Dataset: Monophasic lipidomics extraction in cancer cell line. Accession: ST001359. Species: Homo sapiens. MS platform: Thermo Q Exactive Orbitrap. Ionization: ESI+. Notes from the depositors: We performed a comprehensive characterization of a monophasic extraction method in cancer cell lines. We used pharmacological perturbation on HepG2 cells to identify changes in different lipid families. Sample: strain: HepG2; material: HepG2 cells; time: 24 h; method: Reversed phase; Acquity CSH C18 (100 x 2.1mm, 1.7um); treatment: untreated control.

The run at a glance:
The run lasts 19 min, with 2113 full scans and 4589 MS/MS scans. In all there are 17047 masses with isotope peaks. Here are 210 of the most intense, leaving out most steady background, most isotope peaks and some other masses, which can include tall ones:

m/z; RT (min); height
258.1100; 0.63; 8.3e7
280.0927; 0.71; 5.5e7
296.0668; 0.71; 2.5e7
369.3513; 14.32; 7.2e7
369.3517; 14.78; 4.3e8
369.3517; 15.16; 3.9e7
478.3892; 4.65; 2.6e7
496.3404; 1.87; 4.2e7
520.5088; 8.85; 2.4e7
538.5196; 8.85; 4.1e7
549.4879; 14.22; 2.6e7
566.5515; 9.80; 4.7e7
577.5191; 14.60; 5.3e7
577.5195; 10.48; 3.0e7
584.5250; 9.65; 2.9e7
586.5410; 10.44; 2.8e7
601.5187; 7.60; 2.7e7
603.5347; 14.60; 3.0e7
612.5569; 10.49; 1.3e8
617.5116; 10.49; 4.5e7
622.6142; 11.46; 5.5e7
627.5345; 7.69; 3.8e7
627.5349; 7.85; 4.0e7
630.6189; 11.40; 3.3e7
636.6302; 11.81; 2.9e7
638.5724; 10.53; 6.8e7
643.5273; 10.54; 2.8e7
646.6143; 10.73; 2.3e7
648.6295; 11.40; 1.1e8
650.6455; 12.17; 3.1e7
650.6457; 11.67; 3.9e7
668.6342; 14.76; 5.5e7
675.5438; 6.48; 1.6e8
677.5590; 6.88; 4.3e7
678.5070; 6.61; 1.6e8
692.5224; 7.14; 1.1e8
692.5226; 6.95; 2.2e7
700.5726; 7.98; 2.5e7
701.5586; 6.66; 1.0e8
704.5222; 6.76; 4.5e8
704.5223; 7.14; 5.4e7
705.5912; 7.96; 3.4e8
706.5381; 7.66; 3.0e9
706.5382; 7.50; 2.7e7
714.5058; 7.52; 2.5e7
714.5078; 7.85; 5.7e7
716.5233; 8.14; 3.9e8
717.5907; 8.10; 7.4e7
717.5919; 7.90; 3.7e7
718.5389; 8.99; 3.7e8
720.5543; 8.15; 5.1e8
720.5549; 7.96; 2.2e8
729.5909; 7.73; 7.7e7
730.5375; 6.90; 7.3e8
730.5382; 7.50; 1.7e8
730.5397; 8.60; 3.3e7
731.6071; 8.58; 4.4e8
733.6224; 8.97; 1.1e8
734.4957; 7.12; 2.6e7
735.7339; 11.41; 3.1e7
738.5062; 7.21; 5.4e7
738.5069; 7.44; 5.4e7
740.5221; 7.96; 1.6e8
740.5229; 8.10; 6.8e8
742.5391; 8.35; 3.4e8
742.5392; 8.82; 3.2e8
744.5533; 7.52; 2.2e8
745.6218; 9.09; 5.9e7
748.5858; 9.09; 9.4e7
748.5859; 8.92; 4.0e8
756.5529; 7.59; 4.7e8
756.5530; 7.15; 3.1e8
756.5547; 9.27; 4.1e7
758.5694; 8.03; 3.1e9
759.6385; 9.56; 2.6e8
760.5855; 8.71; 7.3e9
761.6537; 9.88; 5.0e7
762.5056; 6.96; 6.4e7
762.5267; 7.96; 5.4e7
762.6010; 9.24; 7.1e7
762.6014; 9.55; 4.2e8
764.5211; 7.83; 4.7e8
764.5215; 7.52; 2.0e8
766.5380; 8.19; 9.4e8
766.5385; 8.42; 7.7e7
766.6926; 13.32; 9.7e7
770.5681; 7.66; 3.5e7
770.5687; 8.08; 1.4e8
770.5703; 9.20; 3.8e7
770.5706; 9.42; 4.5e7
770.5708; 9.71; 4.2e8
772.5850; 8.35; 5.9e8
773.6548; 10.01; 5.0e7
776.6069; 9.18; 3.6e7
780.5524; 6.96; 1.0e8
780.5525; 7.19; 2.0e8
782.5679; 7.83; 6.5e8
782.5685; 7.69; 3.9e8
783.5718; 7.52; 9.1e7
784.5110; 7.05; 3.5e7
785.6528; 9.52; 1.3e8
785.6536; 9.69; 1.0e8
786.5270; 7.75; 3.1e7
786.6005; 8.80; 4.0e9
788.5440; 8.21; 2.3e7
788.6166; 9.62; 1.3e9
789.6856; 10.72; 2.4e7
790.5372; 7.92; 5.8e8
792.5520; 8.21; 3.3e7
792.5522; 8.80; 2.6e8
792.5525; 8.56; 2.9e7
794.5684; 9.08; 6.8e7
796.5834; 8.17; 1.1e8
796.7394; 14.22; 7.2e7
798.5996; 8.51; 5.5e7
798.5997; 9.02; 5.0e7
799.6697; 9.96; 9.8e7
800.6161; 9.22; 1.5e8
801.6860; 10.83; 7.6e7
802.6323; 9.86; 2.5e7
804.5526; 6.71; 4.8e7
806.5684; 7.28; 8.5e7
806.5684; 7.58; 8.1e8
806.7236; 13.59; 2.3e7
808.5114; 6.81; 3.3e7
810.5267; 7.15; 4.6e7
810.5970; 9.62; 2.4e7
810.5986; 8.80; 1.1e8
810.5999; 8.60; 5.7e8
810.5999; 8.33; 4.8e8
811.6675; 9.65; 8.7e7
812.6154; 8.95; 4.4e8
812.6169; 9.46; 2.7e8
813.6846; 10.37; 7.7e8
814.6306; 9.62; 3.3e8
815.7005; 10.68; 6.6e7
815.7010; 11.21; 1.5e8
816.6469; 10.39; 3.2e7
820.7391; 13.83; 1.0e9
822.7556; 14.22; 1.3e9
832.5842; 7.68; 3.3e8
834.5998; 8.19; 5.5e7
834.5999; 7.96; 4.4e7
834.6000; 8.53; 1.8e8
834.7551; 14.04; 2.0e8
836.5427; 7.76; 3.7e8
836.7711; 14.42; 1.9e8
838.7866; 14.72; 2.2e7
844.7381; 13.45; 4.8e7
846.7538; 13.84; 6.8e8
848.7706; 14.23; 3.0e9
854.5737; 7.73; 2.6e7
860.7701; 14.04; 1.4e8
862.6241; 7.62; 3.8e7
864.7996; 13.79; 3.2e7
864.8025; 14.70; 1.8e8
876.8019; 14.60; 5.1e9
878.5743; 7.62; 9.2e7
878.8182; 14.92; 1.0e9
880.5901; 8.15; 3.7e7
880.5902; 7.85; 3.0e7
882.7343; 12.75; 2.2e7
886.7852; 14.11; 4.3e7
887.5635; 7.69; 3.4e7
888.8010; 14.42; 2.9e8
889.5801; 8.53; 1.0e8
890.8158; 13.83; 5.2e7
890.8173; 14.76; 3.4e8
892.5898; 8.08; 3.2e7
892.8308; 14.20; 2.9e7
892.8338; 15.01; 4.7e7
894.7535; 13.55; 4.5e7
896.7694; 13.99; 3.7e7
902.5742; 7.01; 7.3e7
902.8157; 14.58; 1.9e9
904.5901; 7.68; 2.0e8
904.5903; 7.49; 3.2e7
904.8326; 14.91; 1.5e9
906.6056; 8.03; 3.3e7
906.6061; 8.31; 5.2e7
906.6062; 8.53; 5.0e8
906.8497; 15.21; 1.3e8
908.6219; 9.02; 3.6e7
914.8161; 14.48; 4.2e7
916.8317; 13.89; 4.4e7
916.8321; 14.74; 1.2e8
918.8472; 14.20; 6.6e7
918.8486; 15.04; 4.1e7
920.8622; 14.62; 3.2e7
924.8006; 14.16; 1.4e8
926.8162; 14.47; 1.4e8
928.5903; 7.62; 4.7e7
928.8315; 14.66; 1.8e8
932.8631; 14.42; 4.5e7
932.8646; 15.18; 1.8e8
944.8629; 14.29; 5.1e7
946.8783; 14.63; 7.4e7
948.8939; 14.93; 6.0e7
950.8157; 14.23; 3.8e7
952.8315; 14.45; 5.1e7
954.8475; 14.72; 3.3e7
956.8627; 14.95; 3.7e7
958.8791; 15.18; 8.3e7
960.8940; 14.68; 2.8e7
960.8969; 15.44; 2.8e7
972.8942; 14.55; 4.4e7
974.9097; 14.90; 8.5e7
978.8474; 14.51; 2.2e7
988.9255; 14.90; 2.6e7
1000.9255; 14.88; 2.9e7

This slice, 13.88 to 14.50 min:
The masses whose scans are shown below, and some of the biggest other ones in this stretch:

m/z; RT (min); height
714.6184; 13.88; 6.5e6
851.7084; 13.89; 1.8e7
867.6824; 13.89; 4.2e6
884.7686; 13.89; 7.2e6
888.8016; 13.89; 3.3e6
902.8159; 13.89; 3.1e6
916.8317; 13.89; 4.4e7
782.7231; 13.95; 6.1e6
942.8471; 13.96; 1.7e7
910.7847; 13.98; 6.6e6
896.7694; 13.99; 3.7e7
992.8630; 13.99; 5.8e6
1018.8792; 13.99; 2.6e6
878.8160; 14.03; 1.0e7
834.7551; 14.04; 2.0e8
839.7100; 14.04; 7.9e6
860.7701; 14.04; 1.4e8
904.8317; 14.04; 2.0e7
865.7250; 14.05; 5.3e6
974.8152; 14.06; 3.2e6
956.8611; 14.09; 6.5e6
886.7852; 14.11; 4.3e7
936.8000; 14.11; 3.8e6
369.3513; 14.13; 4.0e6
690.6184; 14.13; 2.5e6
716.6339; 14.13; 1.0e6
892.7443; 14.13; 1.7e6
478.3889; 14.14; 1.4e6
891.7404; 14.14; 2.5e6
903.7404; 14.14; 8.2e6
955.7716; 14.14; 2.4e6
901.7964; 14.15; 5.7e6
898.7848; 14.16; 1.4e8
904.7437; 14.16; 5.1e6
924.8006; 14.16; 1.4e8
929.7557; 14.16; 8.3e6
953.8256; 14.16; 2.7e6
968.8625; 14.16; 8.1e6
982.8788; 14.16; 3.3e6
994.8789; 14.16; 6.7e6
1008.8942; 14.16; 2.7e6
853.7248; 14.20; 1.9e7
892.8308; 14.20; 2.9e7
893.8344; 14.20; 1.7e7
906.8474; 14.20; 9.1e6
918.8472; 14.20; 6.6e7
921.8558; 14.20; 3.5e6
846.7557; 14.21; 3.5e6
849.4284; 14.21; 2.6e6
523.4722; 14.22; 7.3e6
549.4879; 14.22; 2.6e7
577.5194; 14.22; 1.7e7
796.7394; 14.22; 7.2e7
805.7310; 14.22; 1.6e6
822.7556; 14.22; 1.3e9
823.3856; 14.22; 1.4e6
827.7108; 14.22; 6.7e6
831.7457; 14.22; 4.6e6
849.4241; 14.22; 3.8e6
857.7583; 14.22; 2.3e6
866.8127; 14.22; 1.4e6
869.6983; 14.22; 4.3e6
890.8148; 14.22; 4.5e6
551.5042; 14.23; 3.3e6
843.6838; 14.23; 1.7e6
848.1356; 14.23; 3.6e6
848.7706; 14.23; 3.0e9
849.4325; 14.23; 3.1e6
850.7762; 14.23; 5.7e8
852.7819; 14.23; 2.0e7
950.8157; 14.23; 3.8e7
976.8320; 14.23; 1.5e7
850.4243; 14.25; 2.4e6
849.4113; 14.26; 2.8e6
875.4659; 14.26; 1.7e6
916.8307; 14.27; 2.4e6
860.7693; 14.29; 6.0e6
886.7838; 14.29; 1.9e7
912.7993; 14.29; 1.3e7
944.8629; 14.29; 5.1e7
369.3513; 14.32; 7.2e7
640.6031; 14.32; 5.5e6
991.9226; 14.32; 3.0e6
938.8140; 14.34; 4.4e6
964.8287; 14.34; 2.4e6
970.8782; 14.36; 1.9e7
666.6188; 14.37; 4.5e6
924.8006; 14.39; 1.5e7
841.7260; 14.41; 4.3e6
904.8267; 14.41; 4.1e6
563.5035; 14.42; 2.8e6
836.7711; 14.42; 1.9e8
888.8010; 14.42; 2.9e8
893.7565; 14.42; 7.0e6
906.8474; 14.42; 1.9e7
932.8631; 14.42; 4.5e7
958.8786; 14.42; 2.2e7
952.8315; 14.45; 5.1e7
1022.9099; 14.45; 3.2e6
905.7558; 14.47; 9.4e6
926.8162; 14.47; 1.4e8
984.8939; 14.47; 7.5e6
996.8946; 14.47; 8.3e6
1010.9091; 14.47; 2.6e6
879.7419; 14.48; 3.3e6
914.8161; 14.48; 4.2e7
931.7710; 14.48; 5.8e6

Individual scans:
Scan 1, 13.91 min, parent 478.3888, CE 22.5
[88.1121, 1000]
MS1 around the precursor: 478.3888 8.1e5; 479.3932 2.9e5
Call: The ion is C29H52NO4+.
Peaks:
88.1121 C5H14N+

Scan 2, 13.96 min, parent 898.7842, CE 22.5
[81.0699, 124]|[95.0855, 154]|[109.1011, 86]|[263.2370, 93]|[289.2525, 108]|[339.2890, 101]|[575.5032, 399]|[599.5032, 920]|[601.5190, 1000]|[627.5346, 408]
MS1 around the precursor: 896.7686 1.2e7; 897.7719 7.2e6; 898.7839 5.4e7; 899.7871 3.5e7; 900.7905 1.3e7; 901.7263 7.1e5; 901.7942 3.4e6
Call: [M+NH4]+ of TG 54:5, C57H100O6 (rule-based lipid annotation).
Peaks:
81.0699 C6H9+
95.0855 C7H11+
109.1011 C8H13+
263.2370 C18H31O+
289.2525 C20H33O+
339.2890 C21H39O3+
575.5032 C37H67O4+
599.5032 C39H67O4+
601.5190 C39H69O4+
627.5346 C41H71O4+

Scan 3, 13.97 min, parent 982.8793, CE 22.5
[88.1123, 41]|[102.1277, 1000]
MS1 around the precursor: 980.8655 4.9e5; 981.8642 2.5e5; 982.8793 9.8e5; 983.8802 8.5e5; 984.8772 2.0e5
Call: Ion formula probably C63H116NO6+.

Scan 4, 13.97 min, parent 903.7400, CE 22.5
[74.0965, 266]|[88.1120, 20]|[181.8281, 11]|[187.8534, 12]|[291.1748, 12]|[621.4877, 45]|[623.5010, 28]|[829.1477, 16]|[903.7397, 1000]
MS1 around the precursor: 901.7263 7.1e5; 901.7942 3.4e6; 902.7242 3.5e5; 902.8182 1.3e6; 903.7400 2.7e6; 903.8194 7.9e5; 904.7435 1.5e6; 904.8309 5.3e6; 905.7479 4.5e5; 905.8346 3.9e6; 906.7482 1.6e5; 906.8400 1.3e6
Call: Appears at about the same time as scan 2, and the two masses fit one molecule, C57H100O6, as [M+NH4]+ there and [M+Na]+ here. So this ion is probably C57H100NaO6+.

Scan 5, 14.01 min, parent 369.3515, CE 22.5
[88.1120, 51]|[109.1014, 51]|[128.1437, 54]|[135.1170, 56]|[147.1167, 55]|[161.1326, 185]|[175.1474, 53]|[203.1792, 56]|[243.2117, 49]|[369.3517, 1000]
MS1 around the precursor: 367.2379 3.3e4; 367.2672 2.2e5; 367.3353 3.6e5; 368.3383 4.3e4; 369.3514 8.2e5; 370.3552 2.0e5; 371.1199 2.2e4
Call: Ion formula probably C27H45+.
Structure candidates, most likely first:
10% CC(C)=CCCC(C)C1CCC2C3CC=C4CCCCC4(C)C3CCC12C as [M+H]+
5% Cholesterol, CC(C)CCCC(C)C1CCC2C3CC=C4CC(O)CCC4(C)C3CCC12C as [M+H-H2O]+
4% C=C(CCCC(C)C)C1CCC2C3CC=C4CCCCC4(C)C3CCC12C as [M+H]+
3% CC(C)CCCC(C)C1C(O)CC2C3CC=C4CCCCC4(C)C3CCC21C as [M+H-H2O]+
3% heptacosa-3,6,9,12,15,18-hexaene, CCC=CCC=CCC=CCC=CCC=CCC=CCCCCCCCC as [M+H]+
75% other
Peaks:
109.1014 C8H13+
135.1170 C10H15+
147.1167 C11H15+
161.1326 C12H17+
175.1474 C13H19+
203.1792 C15H23+
243.2117 C18H27+
369.3517 precursor

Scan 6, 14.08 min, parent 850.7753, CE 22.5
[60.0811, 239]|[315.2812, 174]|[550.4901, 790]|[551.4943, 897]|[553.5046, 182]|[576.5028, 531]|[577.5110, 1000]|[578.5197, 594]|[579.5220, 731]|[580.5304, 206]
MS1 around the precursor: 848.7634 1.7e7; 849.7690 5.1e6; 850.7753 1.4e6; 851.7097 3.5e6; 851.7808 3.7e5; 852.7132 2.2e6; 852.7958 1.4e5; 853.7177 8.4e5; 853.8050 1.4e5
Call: Ion formula probably C53H102NO6+. What was isolated is the M+2 isotope of that ion.

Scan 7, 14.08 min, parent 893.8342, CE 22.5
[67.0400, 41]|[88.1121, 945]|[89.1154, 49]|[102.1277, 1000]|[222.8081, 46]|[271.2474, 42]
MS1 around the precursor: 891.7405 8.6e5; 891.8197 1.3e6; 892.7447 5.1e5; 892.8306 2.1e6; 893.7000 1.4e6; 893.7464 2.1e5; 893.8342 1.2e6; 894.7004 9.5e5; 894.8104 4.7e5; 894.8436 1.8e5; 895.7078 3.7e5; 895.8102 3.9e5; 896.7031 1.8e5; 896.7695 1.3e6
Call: By mass alone: 102.1277 C6H16N+, 88.1121 C5H14N+. The spectrum may be mixed.

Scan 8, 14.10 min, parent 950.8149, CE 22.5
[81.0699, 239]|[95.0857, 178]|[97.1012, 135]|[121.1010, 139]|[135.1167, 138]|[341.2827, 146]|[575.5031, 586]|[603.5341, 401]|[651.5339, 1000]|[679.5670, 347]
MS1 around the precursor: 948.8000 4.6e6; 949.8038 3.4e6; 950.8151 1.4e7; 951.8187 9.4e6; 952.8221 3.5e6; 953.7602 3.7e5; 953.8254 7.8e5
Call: [M+NH4]+ of TG 58:7, C61H104O6 (rule-based lipid annotation).
Peaks:
81.0699 C6H9+
95.0857 C7H11+
97.1012 C7H13+
121.1010 C9H13+
135.1167 C10H15+
341.2827 C24H37O+
575.5031 C37H67O4+
603.5341 C39H71O4+
651.5339 C43H71O4+
679.5670 C45H75O4+

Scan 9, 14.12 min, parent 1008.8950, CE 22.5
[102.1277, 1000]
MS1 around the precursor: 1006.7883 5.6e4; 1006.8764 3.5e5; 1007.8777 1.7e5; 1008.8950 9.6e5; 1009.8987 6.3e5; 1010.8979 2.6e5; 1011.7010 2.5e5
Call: Ion formula probably C65H118NO6+.

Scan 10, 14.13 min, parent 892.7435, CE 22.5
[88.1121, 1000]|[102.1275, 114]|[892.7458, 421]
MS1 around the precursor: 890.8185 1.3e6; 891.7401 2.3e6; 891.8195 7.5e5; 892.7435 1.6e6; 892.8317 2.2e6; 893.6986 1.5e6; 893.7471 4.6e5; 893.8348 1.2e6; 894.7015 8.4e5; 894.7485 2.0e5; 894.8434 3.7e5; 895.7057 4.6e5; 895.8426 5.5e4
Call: By mass alone: 102.1275 C6H16N+, 88.1121 C5H14N+. The spectrum may be mixed.

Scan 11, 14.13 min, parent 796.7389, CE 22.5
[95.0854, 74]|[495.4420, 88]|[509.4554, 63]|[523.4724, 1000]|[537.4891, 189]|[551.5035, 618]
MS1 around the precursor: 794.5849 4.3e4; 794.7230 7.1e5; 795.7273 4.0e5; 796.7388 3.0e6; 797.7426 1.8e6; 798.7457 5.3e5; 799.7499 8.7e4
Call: Level 3: TG 46:0 | C49H94O6 | [M+NH4]+. Only the total of carbons and double bonds is known.
Peaks:
95.0854 C7H11+
495.4420 C31H59O4+
509.4554 C32H61O4+
523.4724 C33H63O4+
537.4891 C34H65O4+
551.5035 C35H67O4+

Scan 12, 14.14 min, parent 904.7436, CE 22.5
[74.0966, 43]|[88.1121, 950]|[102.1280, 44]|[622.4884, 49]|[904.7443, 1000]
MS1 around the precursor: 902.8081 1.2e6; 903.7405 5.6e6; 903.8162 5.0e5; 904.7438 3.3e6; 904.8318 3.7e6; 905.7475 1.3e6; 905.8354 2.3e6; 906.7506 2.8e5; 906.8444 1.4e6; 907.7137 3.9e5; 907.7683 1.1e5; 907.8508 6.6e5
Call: The ion is C57H100NaO6+. What was isolated is the M+1 isotope of that ion. The spectrum may be mixed.

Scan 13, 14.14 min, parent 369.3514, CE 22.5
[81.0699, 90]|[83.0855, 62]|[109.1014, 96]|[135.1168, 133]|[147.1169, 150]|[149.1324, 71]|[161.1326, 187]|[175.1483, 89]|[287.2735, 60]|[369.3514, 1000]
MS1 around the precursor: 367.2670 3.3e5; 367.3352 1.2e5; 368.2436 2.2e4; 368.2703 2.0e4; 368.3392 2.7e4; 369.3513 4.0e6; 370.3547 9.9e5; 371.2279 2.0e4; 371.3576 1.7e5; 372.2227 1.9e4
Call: The ion is C27H45+.
Peaks:
81.0699 C6H9+
83.0855 C6H11+
109.1014 C8H13+
135.1168 C10H15+
147.1169 C11H15+
149.1324 C11H17+
161.1326 C12H17+
175.1483 C13H19+
287.2735 C21H35+
369.3514 precursor

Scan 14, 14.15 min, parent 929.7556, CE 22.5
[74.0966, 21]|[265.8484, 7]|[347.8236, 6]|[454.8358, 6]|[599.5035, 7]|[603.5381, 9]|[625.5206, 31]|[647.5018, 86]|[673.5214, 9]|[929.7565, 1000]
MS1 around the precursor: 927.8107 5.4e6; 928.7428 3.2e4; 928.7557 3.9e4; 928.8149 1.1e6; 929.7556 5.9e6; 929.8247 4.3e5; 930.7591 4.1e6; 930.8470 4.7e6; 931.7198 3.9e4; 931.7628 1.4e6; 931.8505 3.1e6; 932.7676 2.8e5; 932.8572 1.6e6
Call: Ion formula probably C59H102NaO6+.
Peaks:
603.5381 C39H71O4+
625.5206 C41H69O4+
929.7565 precursor

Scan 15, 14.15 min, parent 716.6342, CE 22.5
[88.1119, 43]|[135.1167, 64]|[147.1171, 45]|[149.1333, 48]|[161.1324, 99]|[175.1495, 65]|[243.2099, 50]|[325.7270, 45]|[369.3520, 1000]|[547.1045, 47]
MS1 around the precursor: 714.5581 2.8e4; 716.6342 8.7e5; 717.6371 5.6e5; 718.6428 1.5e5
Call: cholesteryl ester; CE 22:5; C49H78O2; [M+NH4]+. The chain is known only by its carbons and double bonds.
Peaks:
88.1119 C5H14N+
135.1167 C10H15+
147.1171 C11H15+
149.1333 C11H17+
161.1324 C12H17+
243.2099 C18H27+
369.3520 C27H45+

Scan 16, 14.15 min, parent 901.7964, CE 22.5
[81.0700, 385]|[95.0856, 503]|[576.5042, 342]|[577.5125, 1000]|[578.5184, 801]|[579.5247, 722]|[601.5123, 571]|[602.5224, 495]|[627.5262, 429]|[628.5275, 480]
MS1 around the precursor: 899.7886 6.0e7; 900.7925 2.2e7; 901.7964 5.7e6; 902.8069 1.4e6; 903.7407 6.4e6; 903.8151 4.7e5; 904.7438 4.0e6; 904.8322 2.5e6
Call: The ion is C56H105N2O6+. Another ion of the same compound would help confirm this.
Peaks:
81.0700 C6H9+
95.0856 C7H11+
577.5125 C32H69N2O6+
601.5123 C34H69N2O6+
628.5275 C40H70NO4+

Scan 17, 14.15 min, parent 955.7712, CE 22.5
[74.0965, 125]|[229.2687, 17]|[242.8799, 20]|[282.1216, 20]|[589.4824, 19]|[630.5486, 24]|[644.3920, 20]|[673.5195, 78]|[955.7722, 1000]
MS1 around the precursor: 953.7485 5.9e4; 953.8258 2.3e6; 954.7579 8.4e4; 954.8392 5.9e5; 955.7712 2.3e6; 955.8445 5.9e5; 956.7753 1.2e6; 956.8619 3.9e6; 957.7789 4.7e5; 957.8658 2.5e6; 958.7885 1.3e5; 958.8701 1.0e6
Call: The ion is C61H104NaO6+. Another ion of the same compound would help confirm this.

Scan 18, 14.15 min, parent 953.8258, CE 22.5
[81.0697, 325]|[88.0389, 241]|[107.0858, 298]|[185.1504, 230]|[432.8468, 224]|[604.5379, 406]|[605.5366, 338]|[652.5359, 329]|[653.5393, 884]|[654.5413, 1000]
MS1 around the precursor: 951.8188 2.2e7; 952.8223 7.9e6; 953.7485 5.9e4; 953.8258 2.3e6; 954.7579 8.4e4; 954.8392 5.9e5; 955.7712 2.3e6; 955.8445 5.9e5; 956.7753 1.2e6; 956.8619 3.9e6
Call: Ion formula probably C60H109N2O6+. Another ion of the same compound would help confirm this.
Peaks:
81.0697 C6H9+
88.0389 C3H6NO2+
107.0858 C8H11+
605.5366 C38H71NO4+•
652.5359 C38H72N2O6+•
653.5393 C42H71NO4+•

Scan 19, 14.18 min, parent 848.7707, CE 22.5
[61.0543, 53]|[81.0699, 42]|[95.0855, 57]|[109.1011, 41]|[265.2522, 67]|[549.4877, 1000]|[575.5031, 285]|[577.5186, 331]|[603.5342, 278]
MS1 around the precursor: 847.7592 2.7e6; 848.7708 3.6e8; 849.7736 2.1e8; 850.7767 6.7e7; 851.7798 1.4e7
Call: [M+NH4]+ of TG 50:2, C53H98O6 (rule-based lipid annotation).
Peaks:
81.0699 C6H9+
95.0855 C7H11+
109.1011 C8H13+
265.2522 C18H33O+
549.4877 C35H65O4+
575.5031 C37H67O4+
577.5186 C37H69O4+
603.5342 C39H71O4+

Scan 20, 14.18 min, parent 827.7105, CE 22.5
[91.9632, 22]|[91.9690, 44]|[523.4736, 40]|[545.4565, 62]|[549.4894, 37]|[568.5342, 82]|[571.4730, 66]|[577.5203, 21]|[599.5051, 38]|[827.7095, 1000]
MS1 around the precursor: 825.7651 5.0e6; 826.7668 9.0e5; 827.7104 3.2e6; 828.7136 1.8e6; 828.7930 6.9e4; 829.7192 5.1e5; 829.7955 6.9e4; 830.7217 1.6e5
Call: The ion is C51H96NaO6+. Another ion of the same compound would help confirm this.

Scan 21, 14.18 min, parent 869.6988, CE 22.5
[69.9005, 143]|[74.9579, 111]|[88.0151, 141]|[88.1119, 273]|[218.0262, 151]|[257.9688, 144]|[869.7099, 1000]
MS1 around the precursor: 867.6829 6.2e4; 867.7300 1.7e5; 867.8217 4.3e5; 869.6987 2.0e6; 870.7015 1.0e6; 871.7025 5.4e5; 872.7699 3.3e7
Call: Appears at about the same time as scan 19, and the two masses fit one molecule, C53H98O6, as [M+NH4]+ there and [M+K]+ here. So this ion is probably C53H98KO6+.

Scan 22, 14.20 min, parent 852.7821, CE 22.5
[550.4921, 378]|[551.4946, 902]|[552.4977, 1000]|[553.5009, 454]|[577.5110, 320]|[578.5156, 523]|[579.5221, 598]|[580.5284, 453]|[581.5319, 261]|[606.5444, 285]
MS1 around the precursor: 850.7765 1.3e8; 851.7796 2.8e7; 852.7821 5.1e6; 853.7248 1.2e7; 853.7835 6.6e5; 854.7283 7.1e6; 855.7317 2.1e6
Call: Unassigned.

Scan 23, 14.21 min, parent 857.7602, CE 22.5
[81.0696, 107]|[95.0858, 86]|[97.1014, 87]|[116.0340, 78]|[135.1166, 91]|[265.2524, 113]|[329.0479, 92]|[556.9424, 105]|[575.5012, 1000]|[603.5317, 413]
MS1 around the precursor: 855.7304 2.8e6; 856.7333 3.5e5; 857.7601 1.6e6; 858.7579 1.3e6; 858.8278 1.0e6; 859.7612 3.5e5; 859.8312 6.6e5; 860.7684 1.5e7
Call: Ion formula probably C55H101O6+. The call may need more than this one scan.
Peaks:
81.0696 C6H9+
95.0858 C7H11+
97.1014 C7H13+
135.1166 C10H15+
265.2524 C18H33O+
575.5012 C37H67O4+
603.5317 C39H71O4+

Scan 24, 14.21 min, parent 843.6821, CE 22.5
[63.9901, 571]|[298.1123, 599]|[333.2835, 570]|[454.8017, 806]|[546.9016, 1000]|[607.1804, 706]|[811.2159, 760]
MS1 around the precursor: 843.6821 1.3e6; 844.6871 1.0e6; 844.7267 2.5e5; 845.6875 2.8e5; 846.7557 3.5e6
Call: Comes out with scan 20, and the two masses fit one molecule, C51H96O6, as [M+Na]+ there and [M+K]+ here. The ion is then C51H96KO6+.

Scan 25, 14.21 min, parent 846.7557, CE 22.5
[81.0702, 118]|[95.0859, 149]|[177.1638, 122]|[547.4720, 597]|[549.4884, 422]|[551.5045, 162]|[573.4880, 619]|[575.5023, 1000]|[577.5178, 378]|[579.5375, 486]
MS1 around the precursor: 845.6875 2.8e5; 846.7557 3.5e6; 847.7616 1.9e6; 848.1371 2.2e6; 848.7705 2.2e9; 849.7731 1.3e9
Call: triacylglycerol; TG 50:3; C53H96O6; [M+NH4]+. Only the total of carbons and double bonds is known.
Peaks:
81.0702 C6H9+
95.0859 C7H11+
177.1638 C13H21+
547.4720 C35H63O4+
549.4884 C35H65O4+
551.5045 C35H67O4+
573.4880 C37H65O4+
575.5023 C37H67O4+
577.5178 C37H69O4+
579.5375 C37H71O4+

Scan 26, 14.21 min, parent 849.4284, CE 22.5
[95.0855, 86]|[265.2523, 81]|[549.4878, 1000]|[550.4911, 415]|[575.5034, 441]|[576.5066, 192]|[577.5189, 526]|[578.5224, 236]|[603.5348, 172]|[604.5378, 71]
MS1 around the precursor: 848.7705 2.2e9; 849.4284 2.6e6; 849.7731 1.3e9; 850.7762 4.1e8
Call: By mass alone: 95.0855 C7H11+. The spectrum may be mixed.

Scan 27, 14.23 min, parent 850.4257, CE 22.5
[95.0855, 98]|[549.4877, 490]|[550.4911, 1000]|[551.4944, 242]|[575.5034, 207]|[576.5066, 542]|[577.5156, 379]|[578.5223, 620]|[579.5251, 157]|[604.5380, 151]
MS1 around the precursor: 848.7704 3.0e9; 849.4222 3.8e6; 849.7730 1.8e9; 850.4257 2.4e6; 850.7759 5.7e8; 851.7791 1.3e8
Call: By mass alone: 95.0855 C7H11+. The spectrum may be mixed.

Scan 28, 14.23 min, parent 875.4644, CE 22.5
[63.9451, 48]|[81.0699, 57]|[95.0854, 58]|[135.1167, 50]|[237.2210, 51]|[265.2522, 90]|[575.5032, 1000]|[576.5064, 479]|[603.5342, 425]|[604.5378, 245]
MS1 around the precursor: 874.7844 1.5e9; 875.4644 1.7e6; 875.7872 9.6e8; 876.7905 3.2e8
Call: By mass alone: 95.0854 C7H11+, 81.0699 C6H9+. The spectrum may be mixed.

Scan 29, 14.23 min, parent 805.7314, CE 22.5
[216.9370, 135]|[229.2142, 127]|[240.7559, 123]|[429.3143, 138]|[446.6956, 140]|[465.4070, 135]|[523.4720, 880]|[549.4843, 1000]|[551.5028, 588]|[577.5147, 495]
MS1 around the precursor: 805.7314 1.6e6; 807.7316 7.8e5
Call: Appears at about the same time as scan 20, and the two masses fit one molecule, C51H96O6, as [M+Na]+ there and [M+H]+ here. So this ion is probably C51H97O6+.

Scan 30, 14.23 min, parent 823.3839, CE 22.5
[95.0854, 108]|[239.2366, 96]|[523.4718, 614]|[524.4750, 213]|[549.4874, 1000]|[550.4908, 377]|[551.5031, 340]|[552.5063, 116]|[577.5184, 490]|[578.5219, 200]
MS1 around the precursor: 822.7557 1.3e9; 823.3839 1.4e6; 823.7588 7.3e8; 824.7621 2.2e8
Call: By mass alone: 95.0854 C7H11+. The spectrum may be mixed.

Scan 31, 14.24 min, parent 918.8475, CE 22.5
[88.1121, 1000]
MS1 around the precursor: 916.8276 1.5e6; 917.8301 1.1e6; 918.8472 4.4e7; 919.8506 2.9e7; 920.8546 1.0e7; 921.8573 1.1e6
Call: Ion formula probably C58H112NO6+. This scan alone may not settle the call.

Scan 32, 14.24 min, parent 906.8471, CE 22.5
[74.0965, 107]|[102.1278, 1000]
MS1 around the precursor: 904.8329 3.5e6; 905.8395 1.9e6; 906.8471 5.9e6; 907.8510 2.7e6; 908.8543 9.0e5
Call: Ion formula probably C57H112NO6+. This scan alone may not settle the call.

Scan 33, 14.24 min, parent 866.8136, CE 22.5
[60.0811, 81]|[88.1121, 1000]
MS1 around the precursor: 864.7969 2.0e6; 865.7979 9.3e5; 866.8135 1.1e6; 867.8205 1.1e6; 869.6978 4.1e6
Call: By mass alone: 88.1121 C5H14N+, 60.0811 C3H10N+.

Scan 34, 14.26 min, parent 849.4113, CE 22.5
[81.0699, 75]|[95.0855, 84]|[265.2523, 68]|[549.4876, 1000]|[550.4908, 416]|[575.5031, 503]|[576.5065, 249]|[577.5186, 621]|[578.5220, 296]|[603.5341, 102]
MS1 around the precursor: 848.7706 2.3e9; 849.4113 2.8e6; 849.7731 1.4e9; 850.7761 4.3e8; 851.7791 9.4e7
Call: By mass alone: 95.0855 C7H11+, 81.0699 C6H9+. The spectrum may be mixed.

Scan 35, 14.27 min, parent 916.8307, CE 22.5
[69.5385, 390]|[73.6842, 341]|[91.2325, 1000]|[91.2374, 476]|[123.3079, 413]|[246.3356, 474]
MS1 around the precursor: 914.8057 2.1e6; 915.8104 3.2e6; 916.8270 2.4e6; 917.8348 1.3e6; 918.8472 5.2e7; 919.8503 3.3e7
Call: Ion formula probably C58H110NO6+. This scan alone may not settle the call. Much of the strong signal is not assigned to this ion.

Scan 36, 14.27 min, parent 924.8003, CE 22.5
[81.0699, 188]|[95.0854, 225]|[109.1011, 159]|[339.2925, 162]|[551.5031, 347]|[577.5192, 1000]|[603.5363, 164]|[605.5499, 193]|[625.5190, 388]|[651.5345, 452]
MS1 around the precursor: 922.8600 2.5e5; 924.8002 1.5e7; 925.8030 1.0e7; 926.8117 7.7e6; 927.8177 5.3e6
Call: Lipid: TG 56:6 (C59H102O6, [M+NH4]+).
Peaks:
81.0699 C6H9+
95.0854 C7H11+
109.1011 C8H13+
339.2925 C24H37N+•
551.5031 C35H67O4+
577.5192 C37H69O4+
603.5363 C39H71O4+
605.5499 C39H73O4+
625.5190 C41H69O4+
651.5345 C43H71O4+

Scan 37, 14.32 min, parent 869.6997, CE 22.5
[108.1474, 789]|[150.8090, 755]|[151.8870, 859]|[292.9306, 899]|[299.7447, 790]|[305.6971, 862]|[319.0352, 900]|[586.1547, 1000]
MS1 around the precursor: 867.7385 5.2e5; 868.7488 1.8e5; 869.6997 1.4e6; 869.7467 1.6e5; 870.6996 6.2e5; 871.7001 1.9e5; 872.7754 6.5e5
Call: Appears at about the same time as scan 19, and the two masses fit one molecule, C53H98O6, as [M+NH4]+ there and [M+K]+ here. So this ion is probably C53H98KO6+.

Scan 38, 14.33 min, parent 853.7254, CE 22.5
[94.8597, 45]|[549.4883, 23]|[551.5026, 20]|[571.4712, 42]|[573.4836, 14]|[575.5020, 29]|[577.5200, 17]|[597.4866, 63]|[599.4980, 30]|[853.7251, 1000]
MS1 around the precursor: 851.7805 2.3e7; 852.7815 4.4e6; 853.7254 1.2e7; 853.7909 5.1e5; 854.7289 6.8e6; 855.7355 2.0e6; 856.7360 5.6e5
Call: C53H98NaO6+; most likely C53H98O6 as [M+Na]+. No structure assigned.
Peaks:
573.4836 C35H66NaO4+
597.4866 C37H66NaO4+
599.4980 C37H68NaO4+
853.7251 precursor

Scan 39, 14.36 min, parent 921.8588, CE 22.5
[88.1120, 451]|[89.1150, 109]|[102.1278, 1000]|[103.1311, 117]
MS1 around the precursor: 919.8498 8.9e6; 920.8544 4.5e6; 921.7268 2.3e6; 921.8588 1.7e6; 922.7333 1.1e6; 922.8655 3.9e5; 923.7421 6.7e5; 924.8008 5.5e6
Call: By mass alone: 102.1278 C6H16N+, 88.1120 C5H14N+. The spectrum may be mixed.

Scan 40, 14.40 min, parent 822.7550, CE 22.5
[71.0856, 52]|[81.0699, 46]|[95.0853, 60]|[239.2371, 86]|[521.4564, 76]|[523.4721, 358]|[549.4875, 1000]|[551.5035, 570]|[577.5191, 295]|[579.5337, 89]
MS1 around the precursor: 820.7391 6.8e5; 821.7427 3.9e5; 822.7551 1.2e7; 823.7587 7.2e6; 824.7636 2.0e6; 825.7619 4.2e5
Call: This mass peaks at the same time as that of scan 20, and together they fit one molecule, C51H96O6, as [M+Na]+ there and [M+NH4]+ here. triacylglycerol; TG 48:1; C51H96O6; [M+NH4]+. Sum composition; the individual chains are not resolved.
Peaks:
71.0856 C5H11+
81.0699 C6H9+
95.0853 C7H11+
239.2371 C16H31O+
521.4564 C33H61O4+
523.4721 C33H63O4+
549.4875 C35H65O4+
551.5035 C35H67O4+
577.5191 C37H69O4+
579.5337 C37H71O4+

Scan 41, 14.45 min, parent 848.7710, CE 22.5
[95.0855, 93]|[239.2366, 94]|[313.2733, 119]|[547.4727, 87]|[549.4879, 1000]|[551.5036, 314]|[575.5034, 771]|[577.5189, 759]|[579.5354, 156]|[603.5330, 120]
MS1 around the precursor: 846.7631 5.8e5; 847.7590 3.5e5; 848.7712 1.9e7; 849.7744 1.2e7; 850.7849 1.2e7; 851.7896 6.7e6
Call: Elutes with scan 38, and together they fit one molecule, C53H98O6, as [M+Na]+ there and [M+NH4]+ here. triacylglycerol; TG 50:2; C53H98O6; [M+NH4]+.
Peaks:
95.0855 C7H11+
239.2366 C16H31O+
313.2733 C19H37O3+
547.4727 C35H63O4+
549.4879 C35H65O4+
551.5036 C35H67O4+
575.5034 C37H67O4+
577.5189 C37H69O4+
579.5354 C37H71O4+
603.5330 C39H71O4+

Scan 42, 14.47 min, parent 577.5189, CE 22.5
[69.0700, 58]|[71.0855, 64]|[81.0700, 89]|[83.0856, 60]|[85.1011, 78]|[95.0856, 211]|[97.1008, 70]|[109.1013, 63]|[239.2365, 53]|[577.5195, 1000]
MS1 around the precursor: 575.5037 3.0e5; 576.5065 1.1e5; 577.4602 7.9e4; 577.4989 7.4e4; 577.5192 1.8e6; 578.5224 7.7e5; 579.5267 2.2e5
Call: This mass peaks at the same time as that of scan 19, whose fragments include this mass, so it may be a piece formed before the scan. Without that clue: C37H69O4+; most likely C37H70O5 as [M+H-H2O]+. No structure assigned.
Peaks:
69.0700 C5H9+
71.0855 C5H11+
81.0700 C6H9+
83.0856 C6H11+
85.1011 C6H13+
95.0856 C7H11+
97.1008 C7H13+
109.1013 C8H13+
239.2365 C16H31O+
577.5195 precursor

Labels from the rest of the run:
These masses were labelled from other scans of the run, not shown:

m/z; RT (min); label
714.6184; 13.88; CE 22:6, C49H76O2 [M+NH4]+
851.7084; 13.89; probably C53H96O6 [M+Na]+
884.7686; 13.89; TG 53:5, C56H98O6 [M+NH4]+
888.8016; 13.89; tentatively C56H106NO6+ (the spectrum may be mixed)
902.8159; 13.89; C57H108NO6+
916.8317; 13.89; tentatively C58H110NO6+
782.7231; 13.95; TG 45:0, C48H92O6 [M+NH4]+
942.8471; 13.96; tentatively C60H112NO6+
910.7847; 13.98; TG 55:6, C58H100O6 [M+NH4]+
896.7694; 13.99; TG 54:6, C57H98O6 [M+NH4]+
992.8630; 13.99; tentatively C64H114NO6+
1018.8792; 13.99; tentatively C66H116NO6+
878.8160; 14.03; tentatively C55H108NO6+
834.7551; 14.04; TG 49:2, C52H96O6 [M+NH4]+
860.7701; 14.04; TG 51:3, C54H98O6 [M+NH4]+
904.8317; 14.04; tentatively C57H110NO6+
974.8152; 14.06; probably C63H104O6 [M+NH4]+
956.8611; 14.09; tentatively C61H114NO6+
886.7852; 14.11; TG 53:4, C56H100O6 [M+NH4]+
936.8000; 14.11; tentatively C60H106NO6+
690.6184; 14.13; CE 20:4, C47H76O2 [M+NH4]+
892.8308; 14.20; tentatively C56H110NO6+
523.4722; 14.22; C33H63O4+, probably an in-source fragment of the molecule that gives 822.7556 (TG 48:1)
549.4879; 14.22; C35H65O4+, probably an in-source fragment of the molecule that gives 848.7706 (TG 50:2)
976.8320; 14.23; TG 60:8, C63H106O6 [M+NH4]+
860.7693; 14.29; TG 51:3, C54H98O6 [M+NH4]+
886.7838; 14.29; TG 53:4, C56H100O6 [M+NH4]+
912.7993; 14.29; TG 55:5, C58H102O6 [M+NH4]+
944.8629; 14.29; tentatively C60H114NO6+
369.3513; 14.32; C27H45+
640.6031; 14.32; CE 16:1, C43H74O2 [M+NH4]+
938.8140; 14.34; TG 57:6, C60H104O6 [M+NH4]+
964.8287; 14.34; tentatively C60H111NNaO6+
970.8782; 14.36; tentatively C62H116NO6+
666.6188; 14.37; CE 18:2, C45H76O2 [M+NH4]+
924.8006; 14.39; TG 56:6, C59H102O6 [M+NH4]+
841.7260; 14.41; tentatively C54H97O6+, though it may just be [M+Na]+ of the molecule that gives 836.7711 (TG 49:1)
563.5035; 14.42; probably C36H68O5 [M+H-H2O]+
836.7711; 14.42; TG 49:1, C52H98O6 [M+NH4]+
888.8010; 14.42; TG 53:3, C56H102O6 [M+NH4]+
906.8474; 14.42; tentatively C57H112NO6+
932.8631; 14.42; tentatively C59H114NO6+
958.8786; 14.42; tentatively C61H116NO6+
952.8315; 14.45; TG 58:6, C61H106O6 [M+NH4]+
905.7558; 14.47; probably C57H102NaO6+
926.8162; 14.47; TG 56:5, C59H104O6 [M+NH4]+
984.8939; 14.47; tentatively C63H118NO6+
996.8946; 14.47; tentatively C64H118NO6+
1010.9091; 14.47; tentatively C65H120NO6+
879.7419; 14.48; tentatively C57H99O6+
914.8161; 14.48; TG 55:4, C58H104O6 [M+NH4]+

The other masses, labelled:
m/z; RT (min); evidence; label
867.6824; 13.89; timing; probably [M+K]+ of the molecule that gives 851.7084 (C53H96O6)
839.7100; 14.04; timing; probably [M+Na]+ of the molecule that gives 834.7551 (TG 49:2)
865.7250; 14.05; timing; probably [M+Na]+ of the molecule that gives 860.7701 (TG 51:3)
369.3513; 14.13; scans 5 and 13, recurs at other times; tentatively C27H45+ (perhaps background, or a peak's tail)
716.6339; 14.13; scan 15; CE 22:5, C49H78O2 [M+NH4]+
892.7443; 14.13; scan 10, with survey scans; probably an isotope peak of 891.7404
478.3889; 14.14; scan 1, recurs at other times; C29H52NO4+ (perhaps background, or a peak's tail)
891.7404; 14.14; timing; probably [M+Na]+ of the molecule that gives 886.7852 (TG 53:4)
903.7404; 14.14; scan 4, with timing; probably [M+Na]+ of the molecule that gives 898.7848 (TG 54:5)
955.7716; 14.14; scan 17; probably C61H104NaO6+
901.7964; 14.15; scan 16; probably C56H105N2O6+
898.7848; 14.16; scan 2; TG 54:5, C57H100O6 [M+NH4]+
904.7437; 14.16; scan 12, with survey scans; probably an isotope peak of 903.7404
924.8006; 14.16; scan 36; TG 56:6, C59H102O6 [M+NH4]+
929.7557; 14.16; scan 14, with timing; probably [M+Na]+ of the molecule that gives 924.8006 (TG 56:6)
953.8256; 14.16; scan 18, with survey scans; probably an isotope peak of 950.8157, and not the ion that its scan alone suggests
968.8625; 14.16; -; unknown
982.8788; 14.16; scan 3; tentatively C63H116NO6+
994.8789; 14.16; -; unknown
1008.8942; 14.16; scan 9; tentatively C65H118NO6+
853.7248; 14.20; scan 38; probably C53H98O6 [M+Na]+
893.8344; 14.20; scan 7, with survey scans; probably an isotope peak of 892.8308
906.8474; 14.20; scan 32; tentatively C57H112NO6+
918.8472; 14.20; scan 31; tentatively C58H112NO6+
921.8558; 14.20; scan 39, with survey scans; probably an isotope peak of 918.8472
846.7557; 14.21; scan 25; TG 50:3, C53H96O6 [M+NH4]+
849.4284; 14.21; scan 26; unknown
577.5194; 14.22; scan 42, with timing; C37H69O4+, probably an in-source fragment of the molecule that gives 848.7706 (TG 50:2)
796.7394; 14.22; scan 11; TG 46:0, C49H94O6 [M+NH4]+
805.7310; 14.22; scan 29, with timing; probably [M+H]+ of the molecule that gives 822.7556 (TG 48:1)
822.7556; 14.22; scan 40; TG 48:1, C51H96O6 [M+NH4]+
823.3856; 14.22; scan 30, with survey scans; probably an isotope peak of 822.8819
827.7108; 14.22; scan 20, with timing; probably [M+Na]+ of the molecule that gives 822.7556 (TG 48:1)
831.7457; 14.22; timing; probably [M+H]+ of the molecule that gives 848.7706 (TG 50:2)
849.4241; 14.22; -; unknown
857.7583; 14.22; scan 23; tentatively C55H101O6+
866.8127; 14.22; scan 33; unknown
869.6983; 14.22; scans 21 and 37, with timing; probably [M+K]+ of the molecule that gives 848.7706 (TG 50:2)
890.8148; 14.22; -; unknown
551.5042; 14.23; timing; probably an in-source fragment of the molecule that gives 822.7556 (TG 48:1)
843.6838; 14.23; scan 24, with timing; probably [M+K]+ of the molecule that gives 822.7556 (TG 48:1)
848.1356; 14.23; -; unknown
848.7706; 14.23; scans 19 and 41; TG 50:2, C53H98O6 [M+NH4]+
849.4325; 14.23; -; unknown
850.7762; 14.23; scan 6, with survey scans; probably an isotope peak of 848.7706
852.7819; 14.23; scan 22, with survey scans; probably an isotope peak of 848.7706
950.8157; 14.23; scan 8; TG 58:7, C61H104O6 [M+NH4]+
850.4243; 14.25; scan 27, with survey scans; probably an isotope peak of 849.4241
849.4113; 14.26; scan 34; unknown
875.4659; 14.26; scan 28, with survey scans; probably an isotope peak of 875.1241
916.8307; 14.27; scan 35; tentatively C58H110NO6+ (the spectrum may be mixed)
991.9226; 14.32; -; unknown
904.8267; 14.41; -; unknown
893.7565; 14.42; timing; probably [M+Na]+ of the molecule that gives 888.8010 (TG 53:3)
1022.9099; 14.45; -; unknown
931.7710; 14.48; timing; probably [M+Na]+ of the molecule that gives 926.8162 (TG 56:5)

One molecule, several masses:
- At 13.89 min, 2 masses probably come from one molecule, C53H96O6: 851.7084 [M+Na]+ and 867.6824 [M+K]+.
- At 14.04 min, 2 masses probably come from one molecule, TG 49:2 (C52H96O6): 834.7551 [M+NH4]+ and 839.7100 [M+Na]+.
- At 14.04 min, 2 masses probably come from one molecule, TG 51:3 (C54H98O6): 860.7701 [M+NH4]+ and 865.7250 [M+Na]+.
- At 14.11 min, 2 masses probably come from one molecule, TG 53:4 (C56H100O6): 886.7852 [M+NH4]+ and 891.7404 [M+Na]+.
- At 14.16 min, 2 masses probably come from one molecule, TG 54:5 (C57H100O6): 898.7848 [M+NH4]+ and 903.7404 [M+Na]+.
- At 14.16 min, 2 masses probably come from one molecule, TG 56:6 (C59H102O6): 924.8006 [M+NH4]+ and 929.7557 [M+Na]+.
- At 14.22 min, 6 masses probably come from one molecule, TG 48:1 (C51H96O6): 822.7556 [M+NH4]+, 805.7310 [M+H]+, 827.7108 [M+Na]+, 843.6838 [M+K]+, 523.4722 fragment and 551.5042 fragment.
- At 14.23 min, 5 masses probably come from one molecule, TG 50:2 (C53H98O6): 848.7706 [M+NH4]+, 831.7457 [M+H]+, 869.6983 [M+K]+, 549.4879 fragment and 577.5194 fragment.
- At 14.42 min, 2 masses probably come from one molecule, TG 53:3 (C56H102O6): 888.8010 [M+NH4]+ and 893.7565 [M+Na]+.
- At 14.47 min, 2 masses probably come from one molecule, TG 56:5 (C59H104O6): 926.8162 [M+NH4]+ and 931.7710 [M+Na]+.